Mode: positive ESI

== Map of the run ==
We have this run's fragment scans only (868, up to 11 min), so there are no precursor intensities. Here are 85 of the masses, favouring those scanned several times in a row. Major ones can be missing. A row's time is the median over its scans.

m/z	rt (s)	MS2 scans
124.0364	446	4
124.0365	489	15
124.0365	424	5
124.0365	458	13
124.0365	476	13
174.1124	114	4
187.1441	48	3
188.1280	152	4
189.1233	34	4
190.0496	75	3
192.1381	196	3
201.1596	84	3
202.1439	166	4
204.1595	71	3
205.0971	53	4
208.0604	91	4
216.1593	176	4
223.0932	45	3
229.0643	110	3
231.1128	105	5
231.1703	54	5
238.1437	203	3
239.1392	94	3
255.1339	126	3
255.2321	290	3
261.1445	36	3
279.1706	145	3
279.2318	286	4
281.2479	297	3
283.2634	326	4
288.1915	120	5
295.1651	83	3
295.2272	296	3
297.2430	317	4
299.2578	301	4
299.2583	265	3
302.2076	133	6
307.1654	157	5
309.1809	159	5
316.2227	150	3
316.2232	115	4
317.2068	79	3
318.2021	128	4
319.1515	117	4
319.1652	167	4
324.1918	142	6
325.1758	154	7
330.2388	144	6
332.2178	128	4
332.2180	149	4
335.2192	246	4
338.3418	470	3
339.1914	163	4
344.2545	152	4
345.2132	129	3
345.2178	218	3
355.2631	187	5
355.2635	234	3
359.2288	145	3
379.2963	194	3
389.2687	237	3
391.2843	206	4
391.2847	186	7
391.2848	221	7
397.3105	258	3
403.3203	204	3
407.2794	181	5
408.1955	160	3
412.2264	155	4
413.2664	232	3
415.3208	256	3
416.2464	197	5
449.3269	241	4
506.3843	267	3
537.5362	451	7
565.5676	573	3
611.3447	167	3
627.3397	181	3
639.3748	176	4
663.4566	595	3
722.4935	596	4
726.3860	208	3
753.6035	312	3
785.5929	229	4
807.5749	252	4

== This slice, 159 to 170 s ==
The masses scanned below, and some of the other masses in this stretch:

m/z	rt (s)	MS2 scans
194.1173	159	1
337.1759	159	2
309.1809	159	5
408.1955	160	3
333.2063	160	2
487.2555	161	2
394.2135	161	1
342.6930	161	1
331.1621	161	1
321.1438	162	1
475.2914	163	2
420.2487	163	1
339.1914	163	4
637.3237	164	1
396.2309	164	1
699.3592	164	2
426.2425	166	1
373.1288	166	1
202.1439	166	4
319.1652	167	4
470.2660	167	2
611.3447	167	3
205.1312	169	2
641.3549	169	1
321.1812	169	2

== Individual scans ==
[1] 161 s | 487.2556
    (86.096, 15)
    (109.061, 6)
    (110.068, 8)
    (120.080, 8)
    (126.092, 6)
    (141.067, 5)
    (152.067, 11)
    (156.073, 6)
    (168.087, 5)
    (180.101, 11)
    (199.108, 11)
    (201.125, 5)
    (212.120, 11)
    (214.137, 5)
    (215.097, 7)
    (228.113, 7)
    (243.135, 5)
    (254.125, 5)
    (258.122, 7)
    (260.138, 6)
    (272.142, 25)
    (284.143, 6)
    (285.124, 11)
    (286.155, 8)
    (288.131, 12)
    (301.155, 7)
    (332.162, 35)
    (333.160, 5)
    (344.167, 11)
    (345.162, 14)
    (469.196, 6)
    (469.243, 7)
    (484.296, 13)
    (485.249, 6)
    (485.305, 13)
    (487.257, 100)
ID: Fragments with one fitting formula: 126.092 C7H12NO+, 86.096 C5H12N+. Possible markers: 86.096 (leucine or isoleucine immonium).

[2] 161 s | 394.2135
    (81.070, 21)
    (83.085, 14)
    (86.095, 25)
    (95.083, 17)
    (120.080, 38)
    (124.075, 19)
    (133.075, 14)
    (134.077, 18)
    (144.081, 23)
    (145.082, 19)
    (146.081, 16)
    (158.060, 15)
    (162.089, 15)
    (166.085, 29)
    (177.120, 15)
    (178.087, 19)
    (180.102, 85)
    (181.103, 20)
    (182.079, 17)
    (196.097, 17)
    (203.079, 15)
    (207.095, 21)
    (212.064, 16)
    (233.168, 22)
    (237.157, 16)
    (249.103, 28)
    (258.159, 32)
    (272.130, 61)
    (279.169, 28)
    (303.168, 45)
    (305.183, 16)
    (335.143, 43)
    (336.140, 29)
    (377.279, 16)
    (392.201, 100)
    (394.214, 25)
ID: Fragments with one fitting formula: 146.081 C6H12NO3+, 144.081 C10H10N+, 83.085 C6H11+, 81.070 C6H9+.

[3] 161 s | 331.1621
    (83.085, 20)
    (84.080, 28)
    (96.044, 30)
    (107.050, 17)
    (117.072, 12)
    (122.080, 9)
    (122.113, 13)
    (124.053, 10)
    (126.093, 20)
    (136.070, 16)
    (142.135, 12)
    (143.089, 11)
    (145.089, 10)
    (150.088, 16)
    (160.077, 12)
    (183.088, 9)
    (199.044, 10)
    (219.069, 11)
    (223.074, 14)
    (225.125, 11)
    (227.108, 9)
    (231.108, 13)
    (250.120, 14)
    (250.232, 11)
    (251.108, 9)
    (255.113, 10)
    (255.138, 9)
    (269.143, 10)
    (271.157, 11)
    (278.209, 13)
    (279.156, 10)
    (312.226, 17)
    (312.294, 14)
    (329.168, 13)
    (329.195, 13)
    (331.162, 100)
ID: Best ion formula, uncertain: C16H24N2NaO4+. Another ion of the same compound would help confirm this.

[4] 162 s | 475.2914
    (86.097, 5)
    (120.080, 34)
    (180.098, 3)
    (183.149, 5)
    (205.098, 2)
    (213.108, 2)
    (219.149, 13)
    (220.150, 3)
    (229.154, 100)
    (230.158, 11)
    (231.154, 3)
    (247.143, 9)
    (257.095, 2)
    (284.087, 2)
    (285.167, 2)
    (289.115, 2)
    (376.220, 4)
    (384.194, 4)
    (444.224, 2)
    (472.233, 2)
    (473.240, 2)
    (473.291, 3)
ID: C25H39N4O5+; most likely C25H38N4O5 as [M+H]+. No structure assigned. (p = 0.95).
Assigned peaks:
- 247.143 C14H19N2O2+
- 229.154 C11H21N2O3+
- 219.149 C13H19N2O+
- 183.149 C10H19N2O+
- 120.080 C8H10N+
- 86.097 C5H12N+
Ranked candidates for C25H38N4O5 [M+H]+:
- CCC(C)C(NC(=O)C1CCCN1C(=O)C(Cc1ccccc1)NC(=O)C(N)C(C)C)C(=O)O (in silico) (0.12)
- CC(C)CC(NC(=O)C1CCCN1C(=O)C(Cc1ccccc1)NC(=O)C(N)C(C)C)C(=O)O (in silico) (0.05)
- something else (0.83)

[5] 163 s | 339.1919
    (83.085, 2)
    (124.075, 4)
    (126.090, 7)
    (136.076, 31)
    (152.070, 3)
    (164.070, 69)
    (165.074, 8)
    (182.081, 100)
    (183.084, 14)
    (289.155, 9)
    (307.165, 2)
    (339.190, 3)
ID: Best ion formula, uncertain: C17H27N2O5+. A better scan would help confirm this. (p = 0.73).
Assigned peaks:
- 339.190 C17H27N2O5+ (precursor)
- 289.155 C16H21N2O3+
- 182.081 C9H12NO3+ (C8H15NO2 lost)
- 164.070 C9H10NO2+ (C8H17NO3 lost)
- 136.076 C8H10NO+
- 126.090 C7H12NO+

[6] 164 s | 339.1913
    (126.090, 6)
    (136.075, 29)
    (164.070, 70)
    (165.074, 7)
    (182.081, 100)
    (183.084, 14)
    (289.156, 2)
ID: Best ion formula, uncertain: C17H27N2O5+. A better scan would help confirm this. (p = 0.73).
Assigned peaks:
- 182.081 C9H12NO3+ (C8H15NO2 lost)
- 164.070 C9H10NO2+ (C8H17NO3 lost)
- 136.075 C8H10NO+

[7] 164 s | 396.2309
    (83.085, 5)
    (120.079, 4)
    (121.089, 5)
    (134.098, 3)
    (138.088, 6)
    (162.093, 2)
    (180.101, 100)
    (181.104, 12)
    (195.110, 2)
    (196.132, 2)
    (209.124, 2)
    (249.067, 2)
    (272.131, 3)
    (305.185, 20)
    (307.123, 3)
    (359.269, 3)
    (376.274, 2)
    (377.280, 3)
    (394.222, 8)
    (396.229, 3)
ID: Formula candidates: C20H34N3O3S+ 0.10.

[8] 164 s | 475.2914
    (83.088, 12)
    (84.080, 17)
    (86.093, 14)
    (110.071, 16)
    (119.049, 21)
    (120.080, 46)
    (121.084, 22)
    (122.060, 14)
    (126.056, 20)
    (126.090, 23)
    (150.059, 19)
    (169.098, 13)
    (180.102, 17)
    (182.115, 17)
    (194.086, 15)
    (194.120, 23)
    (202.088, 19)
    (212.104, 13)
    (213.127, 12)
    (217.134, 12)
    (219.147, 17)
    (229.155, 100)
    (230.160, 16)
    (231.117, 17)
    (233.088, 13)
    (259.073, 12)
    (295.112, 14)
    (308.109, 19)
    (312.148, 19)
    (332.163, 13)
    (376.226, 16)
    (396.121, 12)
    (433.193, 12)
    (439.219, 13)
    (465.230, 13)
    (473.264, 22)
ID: Best ion formula, uncertain: C25H39N4O5+. (p = 0.61).
Assigned peaks:
- 376.226 C23H28N4O+•
- 259.073 C16H9N3O+•
- 233.088 C7H13N4O5+
- 231.117 C18H15+
- 229.155 C11H21N2O3+
- 217.134 C13H17N2O+
- 213.127 C15H17O+
- 212.104 C11H16O4+•
- 180.102 C10H14NO2+
- 169.098 C8H13N2O2+
- 126.056 C6H8NO2+
- 122.060 C7H8NO+
- 120.080 C8H10N+
- 119.049 C8H7O+
- 110.071 C5H8N3+

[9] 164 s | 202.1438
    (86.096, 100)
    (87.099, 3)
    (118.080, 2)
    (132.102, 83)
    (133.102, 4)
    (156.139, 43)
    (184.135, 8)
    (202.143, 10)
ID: C10H20NO3+; most likely C10H19NO3 as [M+H]+. No structure assigned. (p = 0.83). Class: Carboxylic acids and derivatives.
Assigned peaks:
- 202.143 C10H20NO3+ (precursor)
- 156.139 C9H18NO+ (CH2O2 lost)
- 132.102 C6H14NO2+ (C4H6O lost)
- 86.096 C5H12N+ (C5H8O3 lost)
Ranked candidates for C10H19NO3 [M+H]+:
- 3-methyl-2-(2-methylpropanoylamino)pentanoic acid, CCC(C)C(NC(=O)C(C)C)C(=O)O (0.06)
- C4:0 N-Acyl Leucine, CCCC(=O)NC(CC(C)C)C(=O)O (0.04)
- something else (0.90)

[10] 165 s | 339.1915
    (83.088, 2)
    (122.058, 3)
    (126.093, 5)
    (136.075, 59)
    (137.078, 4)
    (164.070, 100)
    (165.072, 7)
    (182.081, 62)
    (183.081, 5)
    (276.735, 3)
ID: Best ion formula, uncertain: C17H27N2O5+. A better scan would help confirm this. (p = 0.73).
Assigned peaks:
- 183.081 C13H11O+
- 182.081 C9H12NO3+ (C8H15NO2 lost)
- 164.070 C9H10NO2+ (C8H17NO3 lost)
- 136.075 C8H10NO+

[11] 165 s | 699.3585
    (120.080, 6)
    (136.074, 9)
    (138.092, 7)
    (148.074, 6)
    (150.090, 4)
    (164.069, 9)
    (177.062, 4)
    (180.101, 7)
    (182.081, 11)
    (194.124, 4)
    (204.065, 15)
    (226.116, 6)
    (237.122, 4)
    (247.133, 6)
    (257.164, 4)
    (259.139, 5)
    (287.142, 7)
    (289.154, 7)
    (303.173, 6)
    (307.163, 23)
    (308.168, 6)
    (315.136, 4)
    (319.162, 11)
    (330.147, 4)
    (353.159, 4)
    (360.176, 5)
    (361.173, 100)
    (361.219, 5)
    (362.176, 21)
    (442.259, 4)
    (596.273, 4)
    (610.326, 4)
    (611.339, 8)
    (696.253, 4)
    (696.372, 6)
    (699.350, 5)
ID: Level 4: C38H44F2N8O3 | [M+H]+.
Assigned peaks:
- 699.350 C38H45F2N8O3+ (precursor)
- 361.219 C20H27F2N4+
- 182.081 C9H12NO3+
- 120.080 C8H10N+

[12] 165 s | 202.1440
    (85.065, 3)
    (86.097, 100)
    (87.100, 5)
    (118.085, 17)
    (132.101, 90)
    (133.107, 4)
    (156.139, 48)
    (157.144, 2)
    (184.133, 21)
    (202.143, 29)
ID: C10H20NO3+; most likely C10H19NO3 as [M+H]+. No structure assigned. (p = 0.91). Class: Carboxylic acids and derivatives. A better scan would help confirm this.
Assigned peaks:
- 202.143 C10H20NO3+ (precursor)
- 184.133 C10H18NO2+ (H2O lost)
- 156.139 C9H18NO+ (CH2O2 lost)
- 132.101 C6H14NO2+ (C4H6O lost)
- 86.097 C5H12N+ (C5H8O3 lost)

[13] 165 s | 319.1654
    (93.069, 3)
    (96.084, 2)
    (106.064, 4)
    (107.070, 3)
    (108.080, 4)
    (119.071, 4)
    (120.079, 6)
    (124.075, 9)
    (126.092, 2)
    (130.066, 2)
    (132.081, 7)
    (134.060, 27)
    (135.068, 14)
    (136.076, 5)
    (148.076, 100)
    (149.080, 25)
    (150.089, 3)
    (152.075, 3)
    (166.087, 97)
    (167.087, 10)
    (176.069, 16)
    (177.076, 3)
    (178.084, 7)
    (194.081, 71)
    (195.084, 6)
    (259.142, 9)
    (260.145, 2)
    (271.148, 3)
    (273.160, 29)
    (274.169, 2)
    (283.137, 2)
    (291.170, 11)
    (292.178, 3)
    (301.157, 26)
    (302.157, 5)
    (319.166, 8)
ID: C17H23N2O4+; most likely C17H22N2O4 as [M+H]+. No structure assigned. (p = 0.86).
Assigned peaks:
- 319.166 C17H23N2O4+ (precursor)
- 291.170 C16H23N2O3+ (CO lost)
- 273.160 C16H21N2O2+ (CH2O2 lost)
- 194.081 C10H12NO3+ (C7H11NO lost)
- 166.087 C9H12NO2+ (C8H11NO2 lost)
- 148.076 C9H10NO+ (C8H13NO3 lost)
- 136.076 C8H10NO+ (C9H13NO3 lost)
- 135.068 C8H9NO+•
- 134.060 C8H8NO+ (C9H15NO3 lost)
- 132.081 C9H10N+ (C8H13NO4 lost)
- 124.075 C7H10NO+ (C10H13NO3 lost)

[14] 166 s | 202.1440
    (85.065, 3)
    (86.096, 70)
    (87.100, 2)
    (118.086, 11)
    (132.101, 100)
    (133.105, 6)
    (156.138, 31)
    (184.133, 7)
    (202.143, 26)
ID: C10H20NO3+; most likely C10H19NO3 as [M+H]+. No structure assigned. (p = 0.82). Class: Carboxylic acids and derivatives.
Assigned peaks:
- 202.143 C10H20NO3+ (precursor)
- 184.133 C10H18NO2+ (H2O lost)
- 156.138 C9H18NO+ (CH2O2 lost)
- 132.101 C6H14NO2+ (C4H6O lost)
- 118.086 C5H12NO2+ (C5H8O lost)
- 86.096 C5H12N+ (C5H8O3 lost)
Ranked candidates for C10H19NO3 [M+H]+:
- 3-methyl-2-(2-methylpropanoylamino)pentanoic acid, CCC(C)C(NC(=O)C(C)C)C(=O)O (0.06)
- C4:0 N-Acyl Leucine, CCCC(=O)NC(CC(C)C)C(=O)O (0.04)
- something else (0.90)

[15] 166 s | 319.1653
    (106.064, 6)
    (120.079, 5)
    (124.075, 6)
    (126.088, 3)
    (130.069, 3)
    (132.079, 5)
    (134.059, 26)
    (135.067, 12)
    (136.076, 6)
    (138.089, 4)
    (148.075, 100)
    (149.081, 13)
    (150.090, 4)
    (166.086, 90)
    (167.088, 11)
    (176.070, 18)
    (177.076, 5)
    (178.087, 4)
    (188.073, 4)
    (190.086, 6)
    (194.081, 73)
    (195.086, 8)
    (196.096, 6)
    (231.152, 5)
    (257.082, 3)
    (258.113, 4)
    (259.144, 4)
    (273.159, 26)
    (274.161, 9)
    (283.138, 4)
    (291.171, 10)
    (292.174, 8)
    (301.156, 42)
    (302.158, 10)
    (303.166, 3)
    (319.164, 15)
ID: C17H23N2O4+; most likely C17H22N2O4 as [M+H]+. No structure assigned. A better scan would help confirm this. (p = 0.76).
Assigned peaks:
- 291.171 C16H23N2O3+ (CO lost)
- 273.159 C16H21N2O2+ (CH2O2 lost)
- 259.144 C15H19N2O2+ (C2H4O2 lost)
- 194.081 C10H12NO3+ (C7H11NO lost)
- 190.086 C11H12NO2+ (C6H11NO2 lost)
- 176.070 C10H10NO2+ (C7H13NO2 lost)
- 166.086 C9H12NO2+ (C8H11NO2 lost)
- 150.090 C9H12NO+ (C8H11NO3 lost)
- 149.081 C6H13O4+ (C11H10N2 lost)
- 148.075 C9H10NO+ (C8H13NO3 lost)
- 136.076 C8H10NO+ (C9H13NO3 lost)
- 124.075 C7H10NO+ (C10H13NO3 lost)
Ranked candidates for C17H22N2O4 [M+H]+:
- CCc1c(Cc2[nH]c(C(=O)O)c(C)c2CC)[nH]c(C(=O)O)c1C (0.14)
- something else (0.86)

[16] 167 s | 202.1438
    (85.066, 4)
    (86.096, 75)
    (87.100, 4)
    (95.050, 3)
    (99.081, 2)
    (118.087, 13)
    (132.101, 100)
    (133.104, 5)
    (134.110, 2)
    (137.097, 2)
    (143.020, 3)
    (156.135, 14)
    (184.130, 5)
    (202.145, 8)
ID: C10H20NO3+; most likely C10H19NO3 as [M+H]+. No structure assigned. (p = 0.93). Class: Carboxylic acids and derivatives. A better scan would help confirm this.
Assigned peaks:
- 202.145 C10H20NO3+ (precursor)
- 132.101 C6H14NO2+ (C4H6O lost)
- 118.087 C5H12NO2+ (C5H8O lost)
- 86.096 C5H12N+ (C5H8O3 lost)
- 85.066 C5H9O+ (C5H11NO2 lost)

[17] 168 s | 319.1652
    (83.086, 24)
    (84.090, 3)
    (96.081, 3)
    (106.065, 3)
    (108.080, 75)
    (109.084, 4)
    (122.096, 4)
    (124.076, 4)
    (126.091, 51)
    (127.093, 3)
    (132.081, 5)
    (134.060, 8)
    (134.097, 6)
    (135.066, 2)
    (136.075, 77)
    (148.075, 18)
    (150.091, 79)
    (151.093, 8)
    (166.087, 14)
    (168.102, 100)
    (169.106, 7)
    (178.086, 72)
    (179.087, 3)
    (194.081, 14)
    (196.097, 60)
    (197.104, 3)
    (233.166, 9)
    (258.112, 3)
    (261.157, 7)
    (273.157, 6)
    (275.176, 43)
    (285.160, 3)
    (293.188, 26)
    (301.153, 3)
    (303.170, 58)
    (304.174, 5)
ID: Best ion formula, uncertain: C17H23N2O4+. (p = 0.72).
Assigned peaks:
- 275.176 C16H23N2O2+ (CO2 lost)
- 196.097 C10H14NO3+ (C7H9NO lost)
- 194.081 C10H12NO3+ (C7H11NO lost)
- 178.086 C10H12NO2+ (C7H11NO2 lost)
- 168.102 C9H14NO2+ (C8H9NO2 lost)
- 166.087 C9H12NO2+ (C8H11NO2 lost)
- 150.091 C9H12NO+ (C8H11NO3 lost)
- 148.075 C9H10NO+ (C8H13NO3 lost)
- 136.075 C8H10NO+ (C9H13NO3 lost)
- 134.097 C9H12N+ (C8H11NO4 lost)
- 134.060 C8H8NO+ (C9H15NO3 lost)
- 132.081 C9H10N+ (C8H13NO4 lost)
- 126.091 C7H12NO+ (C10H11NO3 lost)
- 124.076 C7H10NO+ (C10H13NO3 lost)
- 122.096 C8H12N+ (C9H11NO4 lost)
- 108.080 C7H10N+
- 83.086 C6H11+

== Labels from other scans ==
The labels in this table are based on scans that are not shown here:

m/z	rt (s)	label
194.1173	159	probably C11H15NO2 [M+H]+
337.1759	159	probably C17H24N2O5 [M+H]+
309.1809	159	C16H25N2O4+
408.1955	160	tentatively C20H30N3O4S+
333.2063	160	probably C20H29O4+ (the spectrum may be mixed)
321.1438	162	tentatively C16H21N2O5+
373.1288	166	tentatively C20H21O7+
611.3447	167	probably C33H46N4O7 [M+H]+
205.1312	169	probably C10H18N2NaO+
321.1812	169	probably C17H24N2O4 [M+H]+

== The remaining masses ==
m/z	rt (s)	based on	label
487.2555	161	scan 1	unlabelled
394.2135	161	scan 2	unlabelled
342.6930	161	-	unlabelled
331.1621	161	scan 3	tentatively C16H24N2NaO4+
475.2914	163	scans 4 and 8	probably C25H38N4O5 [M+H]+
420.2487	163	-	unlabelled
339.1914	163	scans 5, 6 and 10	tentatively C17H27N2O5+
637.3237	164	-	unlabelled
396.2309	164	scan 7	unlabelled
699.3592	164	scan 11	probably C38H44F2N8O3 [M+H]+
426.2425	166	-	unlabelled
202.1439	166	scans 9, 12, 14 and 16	probably C10H19NO3 [M+H]+
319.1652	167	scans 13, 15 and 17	probably C17H22N2O4 [M+H]+
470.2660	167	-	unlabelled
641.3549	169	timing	probably [2M+H]+ of the molecule that gives 321.1812 (C17H24N2O4)

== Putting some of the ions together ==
- At 169 s, 2 masses probably come from one molecule, C17H24N2O4: 321.1812 [M+H]+ and 641.3549 [2M+H]+.